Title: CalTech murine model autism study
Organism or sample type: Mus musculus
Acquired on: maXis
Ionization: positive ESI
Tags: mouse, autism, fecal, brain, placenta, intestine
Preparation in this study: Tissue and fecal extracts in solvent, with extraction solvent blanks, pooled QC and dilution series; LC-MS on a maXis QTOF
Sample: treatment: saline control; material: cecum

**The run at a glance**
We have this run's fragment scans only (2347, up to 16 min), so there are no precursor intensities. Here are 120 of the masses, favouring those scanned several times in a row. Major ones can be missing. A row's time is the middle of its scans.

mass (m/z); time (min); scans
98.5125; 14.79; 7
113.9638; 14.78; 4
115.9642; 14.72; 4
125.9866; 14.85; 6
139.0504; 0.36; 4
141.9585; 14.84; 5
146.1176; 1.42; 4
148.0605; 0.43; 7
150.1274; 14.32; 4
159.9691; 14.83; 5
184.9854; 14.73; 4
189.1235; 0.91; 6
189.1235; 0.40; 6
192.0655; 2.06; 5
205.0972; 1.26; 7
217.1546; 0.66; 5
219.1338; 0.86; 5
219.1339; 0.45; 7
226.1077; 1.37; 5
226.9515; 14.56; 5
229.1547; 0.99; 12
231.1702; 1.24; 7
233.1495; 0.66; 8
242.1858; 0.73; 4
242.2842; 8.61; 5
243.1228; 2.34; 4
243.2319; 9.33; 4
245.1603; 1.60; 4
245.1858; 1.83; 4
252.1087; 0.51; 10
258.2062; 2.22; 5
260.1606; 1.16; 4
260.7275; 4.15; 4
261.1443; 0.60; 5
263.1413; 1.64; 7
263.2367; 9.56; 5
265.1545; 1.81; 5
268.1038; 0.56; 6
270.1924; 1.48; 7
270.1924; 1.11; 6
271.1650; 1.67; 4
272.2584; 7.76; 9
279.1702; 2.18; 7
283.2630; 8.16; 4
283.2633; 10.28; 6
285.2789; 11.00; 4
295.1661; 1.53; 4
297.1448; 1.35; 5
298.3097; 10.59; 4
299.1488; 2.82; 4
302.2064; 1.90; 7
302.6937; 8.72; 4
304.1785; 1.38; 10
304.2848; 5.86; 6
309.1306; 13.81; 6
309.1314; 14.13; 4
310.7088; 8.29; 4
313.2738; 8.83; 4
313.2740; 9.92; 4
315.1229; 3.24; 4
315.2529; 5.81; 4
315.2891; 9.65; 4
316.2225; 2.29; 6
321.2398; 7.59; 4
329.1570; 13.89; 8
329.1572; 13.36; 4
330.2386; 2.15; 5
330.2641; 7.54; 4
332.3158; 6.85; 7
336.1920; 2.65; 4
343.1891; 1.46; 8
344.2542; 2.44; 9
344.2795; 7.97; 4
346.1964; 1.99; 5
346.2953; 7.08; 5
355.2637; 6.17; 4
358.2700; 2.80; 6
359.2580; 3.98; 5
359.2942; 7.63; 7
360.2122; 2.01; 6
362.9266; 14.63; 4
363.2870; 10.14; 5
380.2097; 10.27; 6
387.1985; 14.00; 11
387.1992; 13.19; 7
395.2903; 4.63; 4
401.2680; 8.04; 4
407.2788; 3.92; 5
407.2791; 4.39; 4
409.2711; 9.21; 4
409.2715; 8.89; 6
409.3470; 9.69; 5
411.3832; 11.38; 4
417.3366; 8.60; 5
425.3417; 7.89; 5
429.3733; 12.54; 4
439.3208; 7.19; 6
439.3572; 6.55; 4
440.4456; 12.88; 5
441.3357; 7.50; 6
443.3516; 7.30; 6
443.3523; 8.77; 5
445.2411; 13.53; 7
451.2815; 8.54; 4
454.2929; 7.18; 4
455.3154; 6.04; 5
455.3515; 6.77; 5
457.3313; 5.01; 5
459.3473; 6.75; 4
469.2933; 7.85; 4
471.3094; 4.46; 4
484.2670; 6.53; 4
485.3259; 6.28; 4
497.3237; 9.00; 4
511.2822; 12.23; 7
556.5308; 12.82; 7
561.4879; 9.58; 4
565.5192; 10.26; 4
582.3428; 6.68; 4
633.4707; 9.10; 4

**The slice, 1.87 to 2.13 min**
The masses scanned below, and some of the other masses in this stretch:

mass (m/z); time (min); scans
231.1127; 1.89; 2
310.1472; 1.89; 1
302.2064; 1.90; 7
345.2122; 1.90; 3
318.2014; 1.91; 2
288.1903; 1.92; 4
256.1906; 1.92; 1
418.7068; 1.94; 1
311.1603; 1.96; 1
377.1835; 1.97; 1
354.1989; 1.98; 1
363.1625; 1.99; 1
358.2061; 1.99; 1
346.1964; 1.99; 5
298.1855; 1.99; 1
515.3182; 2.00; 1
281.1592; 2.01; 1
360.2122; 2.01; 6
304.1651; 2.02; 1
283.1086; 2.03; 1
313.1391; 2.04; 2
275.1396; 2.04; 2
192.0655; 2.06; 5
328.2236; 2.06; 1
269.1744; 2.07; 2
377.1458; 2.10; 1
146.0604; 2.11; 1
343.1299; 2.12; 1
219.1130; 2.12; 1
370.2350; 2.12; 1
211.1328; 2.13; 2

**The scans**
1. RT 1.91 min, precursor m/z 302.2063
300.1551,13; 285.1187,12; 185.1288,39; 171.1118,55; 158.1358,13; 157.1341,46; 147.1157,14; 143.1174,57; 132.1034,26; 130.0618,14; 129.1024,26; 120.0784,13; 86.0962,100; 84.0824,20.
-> C14H28N3O4+; most likely C14H27N3O4 as [M+H]+. No structure assigned. This scan alone may not settle the call.
Candidates for C14H27N3O4 [M+H]+, with the chance of each: Ala-Leu-Val, CC(C)CC(NC(=O)C(C)N)C(=O)NC(C(=O)O)C(C)C (16%) | Ala-Ile-Val, CCC(C)C(NC(=O)C(C)N)C(=O)NC(C(=O)O)C(C)C (8%) | Ala-Val-Leu, CC(C)CC(NC(=O)C(NC(=O)C(C)N)C(C)C)C(=O)O (3%) | other (73%)
Peak formulas, by exact mass: 86.0962 = C5H12N+ | 129.1024 = C6H13N2O+ | 130.0618 = C4H8N3O2+ | 143.1174 = C7H15N2O+ | 157.1341 = C8H17N2O+ | 171.1118 = C8H15N2O2+ | 185.1288 = C9H17N2O2+

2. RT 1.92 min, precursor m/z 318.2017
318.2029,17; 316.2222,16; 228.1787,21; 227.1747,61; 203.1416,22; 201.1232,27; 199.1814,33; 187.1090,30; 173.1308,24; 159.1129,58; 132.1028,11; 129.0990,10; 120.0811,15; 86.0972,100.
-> Ion formula probably C14H28N3O5+. This scan alone may not settle the call.
Peak formulas, by exact mass: 86.0972 = C5H12N+ | 120.0811 = C8H10N+ | 132.1028 = C6H14NO2+ | 159.1129 = C7H15N2O2+ | 199.1814 = C11H23N2O+ | 201.1232 = C9H17N2O3+ | 203.1416 = C12H17N3+• | 227.1747 = C12H23N2O2+ | 318.2029 = precursor

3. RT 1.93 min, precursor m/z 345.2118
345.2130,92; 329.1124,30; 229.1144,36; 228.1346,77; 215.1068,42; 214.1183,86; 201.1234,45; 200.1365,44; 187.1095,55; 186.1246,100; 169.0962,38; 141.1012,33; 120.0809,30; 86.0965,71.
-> C15H29N4O5+; most likely C15H28N4O5 as [M+H]+. No structure assigned.
Peak formulas, by exact mass: 86.0965 = C5H12N+ | 120.0809 = C8H10N+ | 141.1012 = C7H13N2O+ | 169.0962 = C8H13N2O2+ | 187.1095 = C11H13N3+• | 201.1234 = C9H17N2O3+ | 214.1183 = C9H16N3O3+ | 228.1346 = C10H18N3O3+ | 345.2130 = precursor

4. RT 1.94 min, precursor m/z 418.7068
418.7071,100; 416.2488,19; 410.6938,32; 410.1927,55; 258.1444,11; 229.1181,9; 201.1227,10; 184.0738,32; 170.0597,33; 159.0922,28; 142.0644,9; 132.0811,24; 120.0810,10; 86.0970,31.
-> Low-mass fragments fit 159.0922 C10H11N2+, 132.0811 C9H10N+, 120.0810 C8H10N+, 86.0970 C5H12N+.

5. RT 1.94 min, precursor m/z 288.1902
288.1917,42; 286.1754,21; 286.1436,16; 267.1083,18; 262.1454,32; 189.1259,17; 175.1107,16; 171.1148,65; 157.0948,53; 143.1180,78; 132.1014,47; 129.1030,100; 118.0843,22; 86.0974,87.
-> Ion formula probably C13H26N3O4+. This scan alone may not settle the call.

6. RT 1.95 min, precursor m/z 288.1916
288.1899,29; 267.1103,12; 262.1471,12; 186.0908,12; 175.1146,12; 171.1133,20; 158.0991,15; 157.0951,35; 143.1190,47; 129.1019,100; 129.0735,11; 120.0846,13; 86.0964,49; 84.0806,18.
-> C13H26N3O4+; most likely C13H25N3O4 as [M+H]+. No structure assigned. This scan alone may not settle the call.
Candidates for C13H25N3O4 [M+H]+, with the chance of each: Gly-Val-Ile, CCC(C)C(NC(=O)C(NC(=O)CN)C(C)C)C(=O)O (12%) | Gly-Val-Leu, CC(C)CC(NC(=O)C(NC(=O)CN)C(C)C)C(=O)O (9%) | other (79%)
Peak formulas, by exact mass: 84.0806 = C5H10N+ | 86.0964 = C5H12N+ | 129.1019 = C6H13N2O+ | 171.1133 = C8H15N2O2+ | 288.1899 = precursor

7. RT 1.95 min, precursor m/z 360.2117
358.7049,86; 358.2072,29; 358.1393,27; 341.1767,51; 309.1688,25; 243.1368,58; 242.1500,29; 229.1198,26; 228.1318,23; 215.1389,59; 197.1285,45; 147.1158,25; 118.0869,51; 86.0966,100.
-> Ion formula probably C16H30N3O6+. This scan alone may not settle the call.
Candidates for C16H29N3O6 [M+H]+, with the chance of each: Leu-Glu-Val, CC(C)CC(N)C(=O)NC(CCC(=O)O)C(=O)NC(C(=O)O)C(C)C (10%) | Ile-Glu-Val, CCC(C)C(N)C(=O)NC(CCC(=O)O)C(=O)NC(C(=O)O)C(C)C (10%) | Val-Glu-Ile, CCC(C)C(NC(=O)C(CCC(=O)O)NC(=O)C(N)C(C)C)C(=O)O (6%) | Val-Glu-Leu, CC(C)CC(NC(=O)C(CCC(=O)O)NC(=O)C(N)C(C)C)C(=O)O (5%) | other (69%)
Peak formulas, by exact mass: 86.0966 = C5H12N+ | 118.0869 = C5H12NO2+ | 197.1285 = C10H17N2O2+ | 215.1389 = C10H19N2O3+ | 242.1500 = C11H20N3O3+ | 243.1368 = C14H17N3O+• | 309.1688 = C15H23N3O4+•

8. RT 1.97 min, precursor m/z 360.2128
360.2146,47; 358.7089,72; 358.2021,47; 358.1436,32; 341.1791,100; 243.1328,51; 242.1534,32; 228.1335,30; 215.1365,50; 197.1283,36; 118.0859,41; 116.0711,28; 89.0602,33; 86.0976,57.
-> Ion formula probably C16H30N3O6+.

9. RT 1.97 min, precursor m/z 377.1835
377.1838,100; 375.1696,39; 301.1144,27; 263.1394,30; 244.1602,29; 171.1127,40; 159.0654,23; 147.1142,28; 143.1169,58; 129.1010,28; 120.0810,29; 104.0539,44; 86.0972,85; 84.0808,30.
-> Low-mass fragments fit 171.1127 C8H15N2O2+, 159.0654 C7H11O4+, 120.0810 C8H10N+, 84.0808 C5H10N+.

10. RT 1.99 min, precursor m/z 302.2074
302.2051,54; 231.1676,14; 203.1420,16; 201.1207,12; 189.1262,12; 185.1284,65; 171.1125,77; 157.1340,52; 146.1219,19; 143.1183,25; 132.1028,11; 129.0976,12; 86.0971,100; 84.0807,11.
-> Low-mass fragments fit 171.1125 C8H15N2O2+, 157.1340 C8H17N2O+, 143.1183 C7H15N2O+, 84.0807 C5H10N+.

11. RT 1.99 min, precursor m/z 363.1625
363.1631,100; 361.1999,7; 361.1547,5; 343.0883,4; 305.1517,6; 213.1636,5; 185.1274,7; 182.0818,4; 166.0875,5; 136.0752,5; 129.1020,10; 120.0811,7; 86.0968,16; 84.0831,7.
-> Low-mass fragments fit 129.1020 C6H13N2O+, 120.0811 C8H10N+, 86.0968 C5H12N+.

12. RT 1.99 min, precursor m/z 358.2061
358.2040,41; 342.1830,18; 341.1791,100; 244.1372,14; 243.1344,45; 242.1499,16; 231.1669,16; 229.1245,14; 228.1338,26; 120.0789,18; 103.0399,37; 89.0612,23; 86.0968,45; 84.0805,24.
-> Precursor loses NH3 to 341.1791. Low-mass fragments fit 86.0968 C5H12N+, 84.0805 C5H10N+.

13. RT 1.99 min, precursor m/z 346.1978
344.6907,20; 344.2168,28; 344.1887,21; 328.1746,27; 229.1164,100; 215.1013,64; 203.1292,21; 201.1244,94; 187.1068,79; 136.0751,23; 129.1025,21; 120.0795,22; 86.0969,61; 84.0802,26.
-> Low-mass fragments fit 129.1025 C6H13N2O+, 86.0969 C5H12N+, 84.0802 C5H10N+.

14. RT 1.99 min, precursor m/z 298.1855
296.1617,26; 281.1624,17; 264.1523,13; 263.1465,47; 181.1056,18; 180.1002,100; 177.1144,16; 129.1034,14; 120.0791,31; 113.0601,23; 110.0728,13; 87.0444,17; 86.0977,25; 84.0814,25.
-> Low-mass fragments fit 113.0601 C6H9O2+, 87.0444 C4H7O2+, 84.0814 C5H10N+.

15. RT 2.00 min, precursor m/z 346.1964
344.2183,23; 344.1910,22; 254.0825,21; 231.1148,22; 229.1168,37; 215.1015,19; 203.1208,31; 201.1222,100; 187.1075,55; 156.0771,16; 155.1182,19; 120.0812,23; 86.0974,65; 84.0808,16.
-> Low-mass fragments fit 156.0771 C6H10N3O2+, 155.1182 C8H15N2O+, 120.0812 C8H10N+, 84.0808 C5H10N+.

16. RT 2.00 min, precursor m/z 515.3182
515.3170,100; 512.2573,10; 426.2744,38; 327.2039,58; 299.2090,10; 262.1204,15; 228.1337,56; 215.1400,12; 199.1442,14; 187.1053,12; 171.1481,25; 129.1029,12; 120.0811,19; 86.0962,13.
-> Ion formula probably C23H43N6O7+.
Candidates for C23H42N6O7 [M+H]+, with the chance of each: CC(C)CC(NC(=O)C(N)CC(N)=O)C(=O)NC(C(=O)NC(C(=O)NC(C)C(=O)O)C(C)C)C(C)C (in silico) (10%) | other (90%)
Peak formulas, by exact mass: 86.0962 = C5H12N+ | 120.0811 = C8H10N+ | 129.1029 = C6H13N2O+ | 199.1442 = C10H19N2O2+ | 228.1337 = C10H18N3O3+ | 327.2039 = C17H29NO5+• | 426.2744 = C23H34N6O2+• | 515.3170 = precursor

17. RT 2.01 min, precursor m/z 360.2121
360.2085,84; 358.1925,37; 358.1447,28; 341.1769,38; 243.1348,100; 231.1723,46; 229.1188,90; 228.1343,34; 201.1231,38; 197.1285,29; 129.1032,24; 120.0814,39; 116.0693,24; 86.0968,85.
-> Tentative formulas, best first: C16H30N3O6+, score 0.22. Low-mass fragments fit 120.0814 C8H10N+, 86.0968 C5H12N+.

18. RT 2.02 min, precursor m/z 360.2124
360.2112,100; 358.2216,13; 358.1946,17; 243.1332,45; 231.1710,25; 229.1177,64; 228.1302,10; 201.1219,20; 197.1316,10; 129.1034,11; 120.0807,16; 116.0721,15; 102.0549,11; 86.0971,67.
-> C16H30N3O6+; most likely C16H29N3O6 as [M+H]+. No structure assigned.
Peak formulas, by exact mass: 86.0971 = C5H12N+ | 102.0549 = C4H8NO2+ | 120.0807 = C8H10N+ | 197.1316 = C15H17+ | 229.1177 = C10H17N2O4+ | 231.1710 = C11H23N2O3+ | 243.1332 = C11H19N2O4+ | 360.2112 = precursor

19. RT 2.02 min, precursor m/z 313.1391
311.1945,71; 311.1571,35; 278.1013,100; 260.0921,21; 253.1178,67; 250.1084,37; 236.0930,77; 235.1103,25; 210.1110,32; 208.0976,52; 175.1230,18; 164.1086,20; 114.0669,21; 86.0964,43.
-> Ion formula probably C14H21N2O6+.

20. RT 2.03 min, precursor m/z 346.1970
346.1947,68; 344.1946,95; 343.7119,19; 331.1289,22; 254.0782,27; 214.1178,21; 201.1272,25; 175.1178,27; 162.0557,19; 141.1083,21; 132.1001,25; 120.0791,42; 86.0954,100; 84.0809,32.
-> Low-mass fragments fit 84.0809 C5H10N+.

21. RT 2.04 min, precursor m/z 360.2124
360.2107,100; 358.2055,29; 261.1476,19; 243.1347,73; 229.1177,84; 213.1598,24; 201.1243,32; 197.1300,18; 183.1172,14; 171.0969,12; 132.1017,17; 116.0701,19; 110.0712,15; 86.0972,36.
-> C16H30N3O6+; most likely C16H29N3O6 as [M+H]+. No structure assigned.
Peak formulas, by exact mass: 86.0972 = C5H12N+ | 110.0712 = C5H8N3+ | 116.0701 = C5H10NO2+ | 132.1017 = C6H14NO2+ | 183.1172 = C14H15+ | 201.1243 = C9H17N2O3+ | 213.1598 = C11H21N2O2+ | 229.1177 = C10H17N2O4+ | 243.1347 = C11H19N2O4+ | 261.1476 = C14H19N3O2+• | 360.2107 = precursor

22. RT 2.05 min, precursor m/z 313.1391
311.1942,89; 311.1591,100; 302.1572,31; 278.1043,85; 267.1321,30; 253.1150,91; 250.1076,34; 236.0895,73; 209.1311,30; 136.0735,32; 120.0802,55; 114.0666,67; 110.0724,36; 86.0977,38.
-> Ion formula probably C14H21N2O6+. This scan alone may not settle the call.

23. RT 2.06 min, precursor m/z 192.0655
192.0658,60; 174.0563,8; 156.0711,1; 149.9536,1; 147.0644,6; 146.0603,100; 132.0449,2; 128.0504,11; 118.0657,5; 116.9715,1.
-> Likely (2-oxo-2,3-dihydro-1H-indol-3-yl)acetic acid, O=C(O)CC1C(O)=Nc2ccccc21 (C10H9NO3, [M+H]+). Class: Indoles and derivatives.
Candidates for C10H9NO3 [M+H]+, with the chance of each: (2-oxo-2,3-dihydro-1H-indol-3-yl)acetic acid, O=C(O)CC1C(O)=Nc2ccccc21 (78%) | 4-hydroxy-1,2-dihydroquinoline-2-carboxylic acid, O=C(O)C1C=C(O)c2ccccc2N1 (3%) | other (19%)
Peak formulas, by exact mass: 118.0657 = C8H8N+ | 128.0504 = C9H6N+ | 146.0603 = C9H8NO+ | 192.0658 = precursor

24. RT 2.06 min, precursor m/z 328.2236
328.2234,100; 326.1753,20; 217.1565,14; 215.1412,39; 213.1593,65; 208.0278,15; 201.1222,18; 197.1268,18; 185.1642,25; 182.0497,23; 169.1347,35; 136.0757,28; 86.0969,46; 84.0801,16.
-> Ion formula probably C16H30N3O4+. This scan alone may not settle the call.
Candidates for C16H29N3O4 [M+H]+, with the chance of each: Ile-Pro-Val, CCC(C)C(N)C(=O)N1CCCC1C(=O)NC(C(=O)O)C(C)C (15%) | CCC(C)C(NC(=O)C1CCCN1C(=O)C(N)C(C)C)C(=O)O (4%) | Leu-Pro-Val, CC(C)CC(N)C(=O)N1CCCC1C(=O)NC(C(=O)O)C(C)C (3%) | other (78%)
Peak formulas, by exact mass: 84.0801 = C5H10N+ | 86.0969 = C5H12N+ | 136.0757 = C8H10NO+ | 185.1642 = C10H21N2O+ | 213.1593 = C11H21N2O2+ | 215.1412 = C13H17N3+• | 217.1565 = C13H19N3+• | 328.2234 = precursor

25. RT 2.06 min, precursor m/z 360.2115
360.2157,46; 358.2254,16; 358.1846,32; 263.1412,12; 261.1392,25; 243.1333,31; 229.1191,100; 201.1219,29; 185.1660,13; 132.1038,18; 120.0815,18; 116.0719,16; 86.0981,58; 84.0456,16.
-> Ion formula probably C16H30N3O6+. This scan alone may not settle the call.

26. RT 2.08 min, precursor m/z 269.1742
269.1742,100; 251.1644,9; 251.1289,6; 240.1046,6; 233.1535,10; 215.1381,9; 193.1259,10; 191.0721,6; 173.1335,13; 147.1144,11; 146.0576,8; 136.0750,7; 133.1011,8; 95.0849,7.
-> Precursor loses H2O to 251.1644, 2 H2O to 233.1535. Low-mass fragments fit 133.1011 C10H13+, 95.0849 C7H11+.

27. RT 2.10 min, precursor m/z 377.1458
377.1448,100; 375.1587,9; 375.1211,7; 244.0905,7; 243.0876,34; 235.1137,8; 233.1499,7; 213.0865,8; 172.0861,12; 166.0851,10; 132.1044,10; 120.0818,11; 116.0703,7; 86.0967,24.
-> Tentatively Riboflavin, Cc1cc2nc3c(=O)[nH]c(=O)nc-3n(CC(O)C(O)C(O)CO)c2cc1C (C17H20N4O6, [M+H]+). Class: Pteridines and derivatives.
Candidates for C17H20N4O6 [M+H]+, with the chance of each: Riboflavin, Cc1cc2nc3c(=O)[nH]c(=O)nc-3n(CC(O)C(O)C(O)CO)c2cc1C (58%) | Cc1ccc2c(nc3c(=O)[nH]c(=O)nc-3n2CC(O)C(O)C(O)CO)c1C (6%) | other (36%)
Peak formulas, by exact mass: 86.0967 = C5H12N+ | 116.0703 = C5H10NO2+ | 166.0851 = C7H10N4O+• | 172.0861 = C10H10N3+ | 213.0865 = C9H13N2O4+ | 243.0876 = C12H11N4O2+ | 377.1448 = precursor

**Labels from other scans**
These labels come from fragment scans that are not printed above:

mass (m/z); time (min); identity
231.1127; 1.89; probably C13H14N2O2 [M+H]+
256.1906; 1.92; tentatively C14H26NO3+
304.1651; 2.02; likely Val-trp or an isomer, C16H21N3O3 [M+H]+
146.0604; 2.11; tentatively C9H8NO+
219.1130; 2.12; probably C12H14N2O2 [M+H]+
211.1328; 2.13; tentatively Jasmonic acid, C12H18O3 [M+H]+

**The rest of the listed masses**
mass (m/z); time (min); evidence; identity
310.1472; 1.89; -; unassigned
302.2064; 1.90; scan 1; probably C14H27N3O4 [M+H]+
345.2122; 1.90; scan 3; probably C15H28N4O5 [M+H]+
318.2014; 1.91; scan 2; tentatively C14H28N3O5+
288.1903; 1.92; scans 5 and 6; probably C13H25N3O4 [M+H]+
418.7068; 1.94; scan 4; unassigned
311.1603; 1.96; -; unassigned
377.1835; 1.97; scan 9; unassigned
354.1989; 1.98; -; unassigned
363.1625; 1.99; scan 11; unassigned
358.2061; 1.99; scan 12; unassigned
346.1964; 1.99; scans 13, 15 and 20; unassigned
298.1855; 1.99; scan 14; unassigned
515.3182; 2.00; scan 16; tentatively C23H43N6O7+
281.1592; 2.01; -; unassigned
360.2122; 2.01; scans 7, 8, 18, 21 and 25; probably C16H29N3O6 [M+H]+
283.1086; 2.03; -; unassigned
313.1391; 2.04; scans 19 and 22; tentatively C14H21N2O6+
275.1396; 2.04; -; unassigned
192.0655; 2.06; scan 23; likely (2-oxo-2,3-dihydro-1H-indol-3-yl)acetic acid, C10H9NO3 [M+H]+
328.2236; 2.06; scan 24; tentatively C16H30N3O4+
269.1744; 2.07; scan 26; unassigned
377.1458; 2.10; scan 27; tentatively Riboflavin, C17H20N4O6 [M+H]+
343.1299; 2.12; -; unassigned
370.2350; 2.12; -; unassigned